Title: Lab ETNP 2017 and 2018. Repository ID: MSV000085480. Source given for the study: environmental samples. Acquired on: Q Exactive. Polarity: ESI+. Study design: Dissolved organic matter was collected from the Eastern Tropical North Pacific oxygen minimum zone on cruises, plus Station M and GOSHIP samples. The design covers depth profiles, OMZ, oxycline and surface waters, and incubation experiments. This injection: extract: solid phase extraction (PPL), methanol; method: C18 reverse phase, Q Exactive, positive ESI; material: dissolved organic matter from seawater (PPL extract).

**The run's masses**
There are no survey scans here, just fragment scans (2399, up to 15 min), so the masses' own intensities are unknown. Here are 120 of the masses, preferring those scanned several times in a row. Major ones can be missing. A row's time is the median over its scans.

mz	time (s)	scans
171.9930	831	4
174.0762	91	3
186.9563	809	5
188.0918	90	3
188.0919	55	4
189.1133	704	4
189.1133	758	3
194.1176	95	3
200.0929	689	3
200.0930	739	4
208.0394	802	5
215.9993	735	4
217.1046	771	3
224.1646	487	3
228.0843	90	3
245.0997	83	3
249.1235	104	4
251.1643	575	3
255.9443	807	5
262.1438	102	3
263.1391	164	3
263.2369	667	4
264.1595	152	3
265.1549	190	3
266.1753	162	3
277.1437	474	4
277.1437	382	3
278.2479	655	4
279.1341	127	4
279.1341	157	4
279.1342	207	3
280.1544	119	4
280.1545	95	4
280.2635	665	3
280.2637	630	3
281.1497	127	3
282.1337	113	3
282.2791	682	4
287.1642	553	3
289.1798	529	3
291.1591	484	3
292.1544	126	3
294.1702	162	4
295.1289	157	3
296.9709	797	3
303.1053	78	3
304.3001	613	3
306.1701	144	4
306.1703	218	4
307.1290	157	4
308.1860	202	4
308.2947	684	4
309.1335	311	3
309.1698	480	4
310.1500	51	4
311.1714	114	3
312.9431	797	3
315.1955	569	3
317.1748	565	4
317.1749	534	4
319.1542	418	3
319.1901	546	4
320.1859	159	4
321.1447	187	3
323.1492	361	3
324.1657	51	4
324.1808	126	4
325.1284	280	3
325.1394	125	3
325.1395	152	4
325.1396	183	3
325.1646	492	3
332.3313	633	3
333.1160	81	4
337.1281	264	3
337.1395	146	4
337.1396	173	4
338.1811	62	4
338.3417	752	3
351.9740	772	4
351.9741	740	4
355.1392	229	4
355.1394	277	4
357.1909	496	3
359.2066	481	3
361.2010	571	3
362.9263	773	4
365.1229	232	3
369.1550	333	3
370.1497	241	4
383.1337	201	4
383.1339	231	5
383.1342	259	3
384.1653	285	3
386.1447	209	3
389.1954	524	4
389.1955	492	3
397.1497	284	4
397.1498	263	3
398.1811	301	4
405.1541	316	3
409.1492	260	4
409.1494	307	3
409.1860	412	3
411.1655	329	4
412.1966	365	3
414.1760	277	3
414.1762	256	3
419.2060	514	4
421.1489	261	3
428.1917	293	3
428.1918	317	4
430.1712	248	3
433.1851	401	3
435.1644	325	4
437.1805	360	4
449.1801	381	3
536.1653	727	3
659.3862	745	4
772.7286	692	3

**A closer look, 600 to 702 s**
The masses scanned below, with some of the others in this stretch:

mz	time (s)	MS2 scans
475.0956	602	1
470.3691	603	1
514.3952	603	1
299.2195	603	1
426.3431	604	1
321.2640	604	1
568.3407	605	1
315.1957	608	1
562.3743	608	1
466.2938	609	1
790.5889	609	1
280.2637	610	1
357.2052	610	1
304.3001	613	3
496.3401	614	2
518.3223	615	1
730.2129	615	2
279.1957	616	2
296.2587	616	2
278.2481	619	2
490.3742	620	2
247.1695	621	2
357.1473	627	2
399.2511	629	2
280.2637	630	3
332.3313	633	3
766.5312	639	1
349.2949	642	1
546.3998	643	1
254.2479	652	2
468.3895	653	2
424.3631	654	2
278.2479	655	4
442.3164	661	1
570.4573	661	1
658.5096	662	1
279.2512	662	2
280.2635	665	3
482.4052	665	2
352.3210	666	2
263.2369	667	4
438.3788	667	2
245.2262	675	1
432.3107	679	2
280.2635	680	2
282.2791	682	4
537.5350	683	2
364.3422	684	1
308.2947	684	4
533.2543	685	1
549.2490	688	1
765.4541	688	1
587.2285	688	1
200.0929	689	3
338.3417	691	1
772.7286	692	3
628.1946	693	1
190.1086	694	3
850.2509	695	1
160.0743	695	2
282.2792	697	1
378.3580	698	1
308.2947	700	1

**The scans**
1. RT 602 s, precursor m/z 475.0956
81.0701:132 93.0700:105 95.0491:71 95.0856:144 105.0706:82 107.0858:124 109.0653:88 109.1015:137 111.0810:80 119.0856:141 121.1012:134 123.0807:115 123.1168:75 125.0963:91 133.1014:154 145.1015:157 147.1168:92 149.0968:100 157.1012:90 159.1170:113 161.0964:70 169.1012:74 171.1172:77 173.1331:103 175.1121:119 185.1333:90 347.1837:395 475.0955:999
Fragments with one fitting formula: 173.1331 C13H17+, 171.1172 C13H15+, 169.1012 C13H13+, 159.1170 C12H15+, 157.1012 C12H13+, 149.0968 C10H13O+, 147.1168 C11H15+, 145.1015 C11H13+, 133.1014 C10H13+, 125.0963 C8H13O+, 123.1168 C9H15+, 123.0807 C8H11O+, 121.1012 C9H13+, 119.0856 C9H11+, 111.0810 C7H11O+, 109.1015 C8H13+, 109.0653 C7H9O+, 107.0858 C8H11+, 105.0706 C8H9+, 95.0856 C7H11+, 95.0491 C6H7O+, 93.0700 C7H9+, 81.0701 C6H9+.

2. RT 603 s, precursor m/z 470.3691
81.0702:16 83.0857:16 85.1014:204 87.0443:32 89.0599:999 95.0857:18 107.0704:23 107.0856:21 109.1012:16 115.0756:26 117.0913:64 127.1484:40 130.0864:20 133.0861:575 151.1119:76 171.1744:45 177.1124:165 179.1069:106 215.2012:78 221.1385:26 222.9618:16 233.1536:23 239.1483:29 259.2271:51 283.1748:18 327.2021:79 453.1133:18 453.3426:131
[M+NH4]+ of C23H48O8; best candidate, uncertain: CCCCCCCCCOCCOCCOCCOCCOCCOCCOCCO. Likely class: Organooxygen compounds.
Peaks:
85.1014 C6H13+
89.0599 C4H9O2+
117.0913 C6H13O2+
127.1484 C9H19+
133.0861 C6H13O3+
151.1119 C10H15O+
171.1744 C11H23O+
177.1124 C8H17O4+
179.1069 C11H15O2+
215.2012 C13H27O2+
327.2021 C14H31O8+
453.3426 C23H49O8+ (loss of NH3)
Candidates for C23H48O8 [M+NH4]+, with the chance of each:
0.61 CCCCCCCCCOCCOCCOCCOCCOCCOCCOCCO
0.39 not listed

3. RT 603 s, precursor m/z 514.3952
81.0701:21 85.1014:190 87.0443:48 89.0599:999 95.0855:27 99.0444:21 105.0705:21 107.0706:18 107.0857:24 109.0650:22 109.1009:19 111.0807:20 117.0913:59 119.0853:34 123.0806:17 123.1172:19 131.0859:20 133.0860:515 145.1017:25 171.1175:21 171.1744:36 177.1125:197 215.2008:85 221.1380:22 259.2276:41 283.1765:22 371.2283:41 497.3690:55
[M+NH4]+ of C25H52O9; best candidate, uncertain: CCCCCCCCCOCCOCCOCCOCCOCCOCCOCCOCCO. Likely class: Organooxygen compounds.
Peaks:
85.1014 C6H13+
87.0443 C4H7O2+
89.0599 C4H9O2+
117.0913 C6H13O2+
133.0860 C6H13O3+
177.1125 C8H17O4+
215.2008 C13H27O2+
259.2276 C15H31O3+
371.2283 C16H35O9+
497.3690 C25H53O9+ (loss of NH3)
Candidates for C25H52O9 [M+NH4]+, with the chance of each:
0.64 CCCCCCCCCOCCOCCOCCOCCOCCOCCOCCOCCO
0.36 not listed

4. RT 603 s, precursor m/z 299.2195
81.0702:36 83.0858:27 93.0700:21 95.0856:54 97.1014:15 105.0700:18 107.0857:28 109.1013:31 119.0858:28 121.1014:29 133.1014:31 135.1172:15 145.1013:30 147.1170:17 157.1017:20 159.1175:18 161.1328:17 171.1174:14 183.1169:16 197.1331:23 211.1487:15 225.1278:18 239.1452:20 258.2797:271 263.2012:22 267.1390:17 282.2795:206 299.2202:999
Composition C15H32NaO4+; not identified further. Another ion of the same compound would help confirm this.

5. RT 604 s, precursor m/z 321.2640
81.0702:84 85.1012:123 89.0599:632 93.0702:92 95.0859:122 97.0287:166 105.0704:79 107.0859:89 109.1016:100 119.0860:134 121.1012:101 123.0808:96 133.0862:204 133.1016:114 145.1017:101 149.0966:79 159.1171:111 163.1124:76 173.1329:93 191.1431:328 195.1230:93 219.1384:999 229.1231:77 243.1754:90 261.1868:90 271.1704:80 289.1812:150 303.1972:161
Ion C17H37O5+, likely [M+H]+ of C17H36O5; structure open. Likely class: Organooxygen compounds. This scan alone may not settle the call.
Peaks:
81.0702 C6H9+
85.1012 C6H13+
93.0702 C7H9+
95.0859 C7H11+
97.0287 C5H5O2+
105.0704 C8H9+
107.0859 C8H11+
109.1016 C8H13+
119.0860 C9H11+
121.1012 C9H13+
123.0808 C8H11O+
133.1016 C10H13+
145.1017 C11H13+
149.0966 C10H13O+
159.1171 C12H15+
163.1124 C11H15O+
173.1329 C13H17+
195.1230 C8H19O5+
Candidates for C17H36O5 [M+H]+, with the chance of each:
0.24 2-[2-[2-(2-nonoxyethoxy)ethoxy]ethoxy]ethanol, CCCCCCCCCOCCOCCOCCOCCO
0.76 not listed

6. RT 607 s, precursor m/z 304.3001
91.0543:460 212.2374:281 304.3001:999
[M]+ of C21H38N: Benzododecinium, CCCCCCCCCCCC[N+](C)(C)Cc1ccccc1, or an isomer much like it. Likely class: Benzene and substituted derivatives.
Peaks:
91.0543 C7H7+
212.2374 C14H30N+ (loss of C7H8)
304.3001 C21H38N+ precursor

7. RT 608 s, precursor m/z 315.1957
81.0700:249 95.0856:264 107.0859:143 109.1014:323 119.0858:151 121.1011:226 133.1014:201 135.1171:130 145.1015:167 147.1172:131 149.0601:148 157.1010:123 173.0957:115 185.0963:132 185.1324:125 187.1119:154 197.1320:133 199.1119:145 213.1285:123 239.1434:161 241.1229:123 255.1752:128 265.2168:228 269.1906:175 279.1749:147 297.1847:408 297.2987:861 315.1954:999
Composition C20H27O3+; not identified further.
Peaks:
81.0700 C6H9+
95.0856 C7H11+
107.0859 C8H11+
109.1014 C8H13+
119.0858 C9H11+
121.1011 C9H13+
133.1014 C10H13+
135.1171 C10H15+
145.1015 C11H13+
147.1172 C11H15+
149.0601 C9H9O2+
157.1010 C12H13+
173.0957 C12H13O+
185.0963 C13H13O+
185.1324 C14H17+
187.1119 C13H15O+
197.1320 C15H17+
199.1119 C14H15O+
213.1285 C15H17O+
239.1434 C17H19O+ (loss of C3H8O2)
241.1229 C16H17O2+ (loss of C4H10O)
255.1752 C18H23O+ (loss of C2H4O2)
269.1906 C19H25O+ (loss of CH2O2)
279.1749 C20H23O+ (loss of 2 H2O)
297.1847 C20H25O2+ (loss of H2O)
315.1954 C20H27O3+ precursor

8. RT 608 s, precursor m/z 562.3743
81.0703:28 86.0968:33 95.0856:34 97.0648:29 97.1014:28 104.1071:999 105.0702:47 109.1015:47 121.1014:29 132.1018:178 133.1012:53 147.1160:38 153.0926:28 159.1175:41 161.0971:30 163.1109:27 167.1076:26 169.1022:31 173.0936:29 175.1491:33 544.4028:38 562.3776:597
Tentatively LDGCC 22:6, CCC=CCC=CCC=CCC=CCC=CCC=CCCC(=O)OCC(O)COC(OCC[N+](C)(C)C)C(=O)[O-] or a related isomer (C32H51NO7, [M+H]+).
Peaks:
104.1071 C5H14NO+
105.0702 C8H9+
109.1015 C8H13+
132.1018 C6H14NO2+
133.1012 C10H13+
159.1175 C12H15+
562.3776 C32H52NO7+ precursor

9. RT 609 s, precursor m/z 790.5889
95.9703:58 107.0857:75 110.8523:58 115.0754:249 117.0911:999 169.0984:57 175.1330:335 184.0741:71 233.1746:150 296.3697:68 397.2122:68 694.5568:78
Likely CC(O)COC(C)COC(C)COC(C)COC(C)COC(C)COC(C)COC(C)COC(C)COC(C)COC(C)COC(C)COC(C)CO (C39H80O14, [M+NH4]+). Likely class: Organooxygen compounds.
Peaks:
107.0857 C8H11+
115.0754 C6H11O2+
117.0911 C6H13O2+
175.1330 C9H19O3+
233.1746 C12H25O4+
Candidates for C39H80O14 [M+NH4]+, with the chance of each:
0.73 CC(O)COC(C)COC(C)COC(C)COC(C)COC(C)COC(C)COC(C)COC(C)COC(C)COC(C)COC(C)COC(C)CO
0.27 not listed

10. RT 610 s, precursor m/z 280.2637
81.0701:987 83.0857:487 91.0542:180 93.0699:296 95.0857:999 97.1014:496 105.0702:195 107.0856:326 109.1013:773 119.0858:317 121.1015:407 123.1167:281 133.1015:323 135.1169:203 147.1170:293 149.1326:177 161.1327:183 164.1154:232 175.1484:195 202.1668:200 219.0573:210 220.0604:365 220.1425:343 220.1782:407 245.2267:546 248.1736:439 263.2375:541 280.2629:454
Likely the lipid FA 18:2 amide (C18H33NO, [M+H]+).
Peaks:
81.0701 C6H9+
83.0857 C6H11+
91.0542 C7H7+
93.0699 C7H9+
95.0857 C7H11+
97.1014 C7H13+
105.0702 C8H9+
107.0856 C8H11+
109.1013 C8H13+
119.0858 C9H11+
121.1015 C9H13+
123.1167 C9H15+
133.1015 C10H13+
135.1169 C10H15+
147.1170 C11H15+
149.1326 C11H17+
245.2267 C18H29+ (loss of H2O + NH3)
263.2375 C18H31O+ (loss of NH3)
280.2629 C18H34NO+ precursor

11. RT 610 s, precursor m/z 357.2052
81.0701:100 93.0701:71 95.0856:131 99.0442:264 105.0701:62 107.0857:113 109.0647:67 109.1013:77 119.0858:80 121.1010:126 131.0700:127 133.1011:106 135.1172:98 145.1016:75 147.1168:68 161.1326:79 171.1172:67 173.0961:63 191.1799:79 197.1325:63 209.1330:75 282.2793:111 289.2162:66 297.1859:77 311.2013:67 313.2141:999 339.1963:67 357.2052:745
Tentative composition C20H30NaO4+. This scan alone may not settle the call.
Peaks:
81.0701 C6H9+
93.0701 C7H9+
95.0856 C7H11+
99.0442 C5H7O2+
105.0701 C8H9+
107.0857 C8H11+
109.0647 C7H9O+
109.1013 C8H13+
119.0858 C9H11+
121.1010 C9H13+
131.0700 C6H11O3+
133.1011 C10H13+
135.1172 C10H15+
145.1016 C11H13+
147.1168 C11H15+
161.1326 C12H17+
171.1172 C13H15+
173.0961 C12H13O+
191.1799 C14H23+
197.1325 C15H17+
289.2162 C19H29O2+ (loss of CHNaO2)
297.1859 C20H25O2+
313.2141 C19H30NaO2+ (loss of CO2)
357.2052 C20H30NaO4+ precursor

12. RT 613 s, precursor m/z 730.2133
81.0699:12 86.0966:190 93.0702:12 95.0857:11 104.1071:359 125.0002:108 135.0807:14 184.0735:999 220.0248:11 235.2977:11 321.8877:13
Formula candidates: C36H37NNaO14+, score 0.10. Fragments with one fitting formula: 104.1071 C5H14NO+, 86.0966 C5H12N+. Often a marker: 104.1071 (choline); isomers are possible.

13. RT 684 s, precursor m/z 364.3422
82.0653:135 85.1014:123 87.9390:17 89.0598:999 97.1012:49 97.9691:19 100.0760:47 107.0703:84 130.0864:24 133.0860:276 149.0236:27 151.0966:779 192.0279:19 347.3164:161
Tentatively 2-[2-(2-tetradecoxyethoxy)ethoxy]ethanol, CCCCCCCCCCCCCCOCCOCCOCCO or a related isomer (C20H42O4, [M+NH4]+). Likely class: Organooxygen compounds.
Peaks:
85.1014 C6H13+
97.1012 C7H13+
107.0703 C4H11O3+
151.0966 C6H15O4+
347.3164 C20H43O4+ (loss of NH3)

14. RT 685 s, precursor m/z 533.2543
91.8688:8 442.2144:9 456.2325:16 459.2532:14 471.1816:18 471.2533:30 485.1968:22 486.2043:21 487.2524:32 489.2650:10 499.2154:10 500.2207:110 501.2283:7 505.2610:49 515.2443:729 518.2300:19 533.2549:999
Ion C33H33N4O3+, likely [M+H]+ of C33H32N4O3; structure open. Likely class: Tetrapyrroles and derivatives.
Peaks:
471.2533 C32H31N4+ (loss of CH2O3)
500.2207 C32H28N4O2+•
505.2610 C32H33N4O2+ (loss of CO)
515.2443 C33H31N4O2+ (loss of H2O)
533.2549 C33H33N4O3+ precursor

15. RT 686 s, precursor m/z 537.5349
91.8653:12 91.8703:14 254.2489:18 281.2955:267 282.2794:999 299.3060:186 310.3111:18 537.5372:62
Likely N-[2-(hexadecanoylamino)ethyl]hexadecanamide, CCCCCCCCCCCCCCCC(=O)NCCNC(=O)CCCCCCCCCCCCCCC or a close isomer (C34H68N2O2, [M+H]+). Likely class: Fatty Acyls.
Peaks:
281.2955 C18H37N2+
282.2794 C18H36NO+
299.3060 C18H39N2O+
537.5372 C34H69N2O2+ precursor

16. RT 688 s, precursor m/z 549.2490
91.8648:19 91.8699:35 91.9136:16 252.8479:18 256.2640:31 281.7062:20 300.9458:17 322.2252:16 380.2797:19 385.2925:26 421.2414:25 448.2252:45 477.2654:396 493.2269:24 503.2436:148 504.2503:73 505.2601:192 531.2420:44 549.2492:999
Tentatively C=Cc1c(C)c2cc3nc4c5c6nc(cc7[nH]c(cc1[nH]2)c(C)c7CC)C(C)=C6C(=O)OC5(O)C(=O)CCC4C3C or a related isomer (C33H32N4O4, [M+H]+). Likely class: Tetrapyrroles and derivatives.
Peaks:
477.2654 C31H33N4O+ (loss of C2O3)
503.2436 C32H31N4O2+ (loss of CH2O2)
505.2601 C32H33N4O2+ (loss of CO2)
549.2492 C33H33N4O4+ precursor
Candidates for C33H32N4O4 [M+H]+, with the chance of each:
0.35 C=Cc1c(C)c2cc3nc4c5c6nc(cc7[nH]c(cc1[nH]2)c(C)c7CC)C(C)=C6C(=O)OC5(O)C(=O)CCC4C3C
0.04 C=CC1=C(C)c2cc3[nH]c(c4c5[nH]c(cc6nc(cc1n2)C(C)=C6CC)c(C)c5C(=O)OC4=O)C(CCC=O)C3C (in silico)
0.61 not listed

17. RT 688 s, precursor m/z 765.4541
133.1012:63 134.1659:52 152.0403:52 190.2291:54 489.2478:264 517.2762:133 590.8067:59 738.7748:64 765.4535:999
Tentative composition C43H66NaO10+.
Peaks:
133.1012 C10H13+
517.2762 C27H42NaO8+
765.4535 C43H66NaO10+ precursor

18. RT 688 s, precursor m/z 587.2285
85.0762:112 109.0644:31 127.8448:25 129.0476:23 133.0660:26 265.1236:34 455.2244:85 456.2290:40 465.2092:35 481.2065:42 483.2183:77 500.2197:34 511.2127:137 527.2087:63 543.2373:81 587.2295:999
Tentative composition C35H31N4O5+. This scan alone may not settle the call.
Peaks:
85.0762 C4H9N2+
109.0644 C7H9O+
265.1236 C18H17O2+
455.2244 C31H27N4+
511.2127 C33H27N4O2+ (loss of C2H4O3)
527.2087 C33H27N4O3+ (loss of C2H4O2)
587.2295 C35H31N4O5+ precursor
Candidates for C35H30N4O5 [M+H]+, with the chance of each:
0.27 C=CC1=C(C)c2cc3[nH]c(c(C=CC(=O)O)c3C)c3c4nc(cc5[nH]c(cc1n2)c(C)c5C=C)C(C)=C4C(=O)C3C(=O)OC
0.73 not listed

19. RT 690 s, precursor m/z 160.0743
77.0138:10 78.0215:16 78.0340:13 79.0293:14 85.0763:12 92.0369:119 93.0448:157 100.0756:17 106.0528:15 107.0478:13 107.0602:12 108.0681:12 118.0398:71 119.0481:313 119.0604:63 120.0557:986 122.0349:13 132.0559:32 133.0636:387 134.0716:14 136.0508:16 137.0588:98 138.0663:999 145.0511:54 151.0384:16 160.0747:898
Precursor loses HCN to 133.0636. Fragments with one fitting formula: 145.0511 C7H5N4+, 120.0557 C6H6N3+, 119.0604 C7H7N2+, 118.0398 C6H4N3+, 93.0448 C5H5N2+.

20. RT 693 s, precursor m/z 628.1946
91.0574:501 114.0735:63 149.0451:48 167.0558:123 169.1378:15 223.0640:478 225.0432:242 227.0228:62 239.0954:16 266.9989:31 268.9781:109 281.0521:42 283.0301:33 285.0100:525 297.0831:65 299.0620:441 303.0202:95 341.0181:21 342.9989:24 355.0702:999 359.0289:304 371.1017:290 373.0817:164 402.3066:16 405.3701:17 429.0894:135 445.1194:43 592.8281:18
Likely siloxane background ion.

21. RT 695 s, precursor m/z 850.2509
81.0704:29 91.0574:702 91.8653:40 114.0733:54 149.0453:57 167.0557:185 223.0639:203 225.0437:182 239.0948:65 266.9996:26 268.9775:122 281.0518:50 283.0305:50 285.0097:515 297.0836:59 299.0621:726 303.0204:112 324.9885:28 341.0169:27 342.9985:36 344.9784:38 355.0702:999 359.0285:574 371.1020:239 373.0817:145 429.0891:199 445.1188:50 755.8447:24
Likely siloxane background ion.

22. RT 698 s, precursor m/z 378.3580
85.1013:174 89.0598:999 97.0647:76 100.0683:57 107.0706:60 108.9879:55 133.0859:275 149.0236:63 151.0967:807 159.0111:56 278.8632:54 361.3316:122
Tentatively 2-[2-(2-pentadecoxyethoxy)ethoxy]ethanol, CCCCCCCCCCCCCCCOCCOCCOCCO or a related isomer (C21H44O4, [M+NH4]+). Likely class: Organooxygen compounds.
Peaks:
85.1013 C6H13+
97.0647 C6H9O+
107.0706 C4H11O3+
151.0967 C6H15O4+
361.3316 C21H45O4+ (loss of NH3)

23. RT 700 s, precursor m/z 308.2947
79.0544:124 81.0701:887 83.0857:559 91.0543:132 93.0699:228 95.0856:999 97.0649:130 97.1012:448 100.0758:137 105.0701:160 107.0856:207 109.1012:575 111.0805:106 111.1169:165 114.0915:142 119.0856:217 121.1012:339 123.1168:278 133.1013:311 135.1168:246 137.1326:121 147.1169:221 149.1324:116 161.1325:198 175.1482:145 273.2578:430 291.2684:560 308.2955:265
A weak lead: FA 20:2 amide, C20H37NO, [M+H]+.
Peaks:
79.0544 C6H7+
81.0701 C6H9+
83.0857 C6H11+
91.0543 C7H7+
93.0699 C7H9+
95.0856 C7H11+
97.0649 C6H9O+
97.1012 C7H13+
100.0758 C5H10NO+
105.0701 C8H9+
107.0856 C8H11+
109.1012 C8H13+
111.0805 C7H11O+
111.1169 C8H15+
114.0915 C6H12NO+
119.0856 C9H11+
121.1012 C9H13+
123.1168 C9H15+
133.1013 C10H13+
135.1168 C10H15+
137.1326 C10H17+
147.1169 C11H15+
149.1324 C11H17+
161.1325 C12H17+
273.2578 C20H33+ (loss of H2O + NH3)
291.2684 C20H35O+ (loss of NH3)
308.2955 C20H38NO+ precursor

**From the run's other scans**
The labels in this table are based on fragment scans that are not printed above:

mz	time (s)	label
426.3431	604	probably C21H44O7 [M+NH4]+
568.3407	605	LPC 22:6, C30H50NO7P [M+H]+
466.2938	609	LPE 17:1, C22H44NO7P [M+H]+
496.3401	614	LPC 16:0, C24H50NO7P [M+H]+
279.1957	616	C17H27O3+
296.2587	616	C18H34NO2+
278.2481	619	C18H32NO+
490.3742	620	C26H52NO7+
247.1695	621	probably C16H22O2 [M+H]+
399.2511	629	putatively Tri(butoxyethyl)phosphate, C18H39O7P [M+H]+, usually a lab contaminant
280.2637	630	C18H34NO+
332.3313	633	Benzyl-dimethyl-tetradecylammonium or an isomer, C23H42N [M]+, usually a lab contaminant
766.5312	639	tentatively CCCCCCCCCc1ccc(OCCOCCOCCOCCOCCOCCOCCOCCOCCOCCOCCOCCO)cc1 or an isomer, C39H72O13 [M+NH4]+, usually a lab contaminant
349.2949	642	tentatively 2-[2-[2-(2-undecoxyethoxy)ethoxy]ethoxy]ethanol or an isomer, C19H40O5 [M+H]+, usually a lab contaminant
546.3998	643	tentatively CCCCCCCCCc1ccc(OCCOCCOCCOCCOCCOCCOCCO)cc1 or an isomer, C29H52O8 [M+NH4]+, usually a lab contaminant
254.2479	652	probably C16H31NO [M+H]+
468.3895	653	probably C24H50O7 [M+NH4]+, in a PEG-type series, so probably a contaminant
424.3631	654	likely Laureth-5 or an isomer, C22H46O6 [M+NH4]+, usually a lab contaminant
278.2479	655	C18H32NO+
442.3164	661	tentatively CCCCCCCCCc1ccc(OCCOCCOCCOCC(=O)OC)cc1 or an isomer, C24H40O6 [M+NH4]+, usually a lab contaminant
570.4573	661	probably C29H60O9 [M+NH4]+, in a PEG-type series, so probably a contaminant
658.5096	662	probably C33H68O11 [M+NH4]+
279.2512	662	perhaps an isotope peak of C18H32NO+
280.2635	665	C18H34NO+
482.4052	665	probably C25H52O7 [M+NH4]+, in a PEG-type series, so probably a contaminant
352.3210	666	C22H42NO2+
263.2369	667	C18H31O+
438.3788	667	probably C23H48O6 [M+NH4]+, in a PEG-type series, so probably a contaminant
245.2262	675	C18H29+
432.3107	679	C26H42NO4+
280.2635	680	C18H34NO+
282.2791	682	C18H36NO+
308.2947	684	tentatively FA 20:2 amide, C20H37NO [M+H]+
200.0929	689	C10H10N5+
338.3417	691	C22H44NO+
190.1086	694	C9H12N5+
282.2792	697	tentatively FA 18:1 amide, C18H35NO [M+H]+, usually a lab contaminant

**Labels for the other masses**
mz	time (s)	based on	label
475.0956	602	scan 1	unlabelled
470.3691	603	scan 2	tentatively CCCCCCCCCOCCOCCOCCOCCOCCOCCOCCO, C23H48O8 [M+NH4]+, usually a lab contaminant
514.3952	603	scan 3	tentatively CCCCCCCCCOCCOCCOCCOCCOCCOCCOCCOCCO, C25H52O9 [M+NH4]+, usually a lab contaminant
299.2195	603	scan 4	probably C15H32NaO4+
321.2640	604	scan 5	probably C17H36O5 [M+H]+
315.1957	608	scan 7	C20H27O3+
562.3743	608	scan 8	tentatively LDGCC 22:6 or an isomer, C32H51NO7 [M+H]+
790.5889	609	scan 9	likely CC(O)COC(C)COC(C)COC(C)COC(C)COC(C)COC(C)COC(C)COC(C)COC(C)COC(C)COC(C)COC(C)CO, C39H80O14 [M+NH4]+, usually a lab contaminant
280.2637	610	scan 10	likely FA 18:2 amide, C18H33NO [M+H]+
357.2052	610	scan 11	tentatively C20H30NaO4+
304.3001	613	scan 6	Benzododecinium or an isomer, C21H38N [M]+, usually a lab contaminant
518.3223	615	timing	probably [M+Na]+ of the molecule that gives 496.3401 (LPC 16:0)
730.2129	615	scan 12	unlabelled
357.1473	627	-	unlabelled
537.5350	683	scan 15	likely N-[2-(hexadecanoylamino)ethyl]hexadecanamide or an isomer, C34H68N2O2 [M+H]+, usually a lab contaminant
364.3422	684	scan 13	tentatively 2-[2-(2-tetradecoxyethoxy)ethoxy]ethanol or an isomer, C20H42O4 [M+NH4]+, usually a lab contaminant
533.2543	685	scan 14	probably C33H32N4O3 [M+H]+
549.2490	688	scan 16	tentatively C=Cc1c(C)c2cc3nc4c5c6nc(cc7[nH]c(cc1[nH]2)c(C)c7CC)C(C)=C6C(=O)OC5(O)C(=O)CCC4C3C or an isomer, C33H32N4O4 [M+H]+
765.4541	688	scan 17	tentatively C43H66NaO10+
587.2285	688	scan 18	tentatively C35H31N4O5+
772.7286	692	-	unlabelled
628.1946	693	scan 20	probably a siloxane background ion
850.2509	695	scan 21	probably a siloxane background ion
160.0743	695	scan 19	unlabelled
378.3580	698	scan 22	tentatively 2-[2-(2-pentadecoxyethoxy)ethoxy]ethanol or an isomer, C21H44O4 [M+NH4]+, usually a lab contaminant
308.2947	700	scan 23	tentatively FA 20:2 amide, C20H37NO [M+H]+

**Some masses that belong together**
- At 614 s, 2 masses probably come from one molecule, LPC 16:0 (C24H50NO7P): 496.3401 [M+H]+ and 518.3223 [M+Na]+.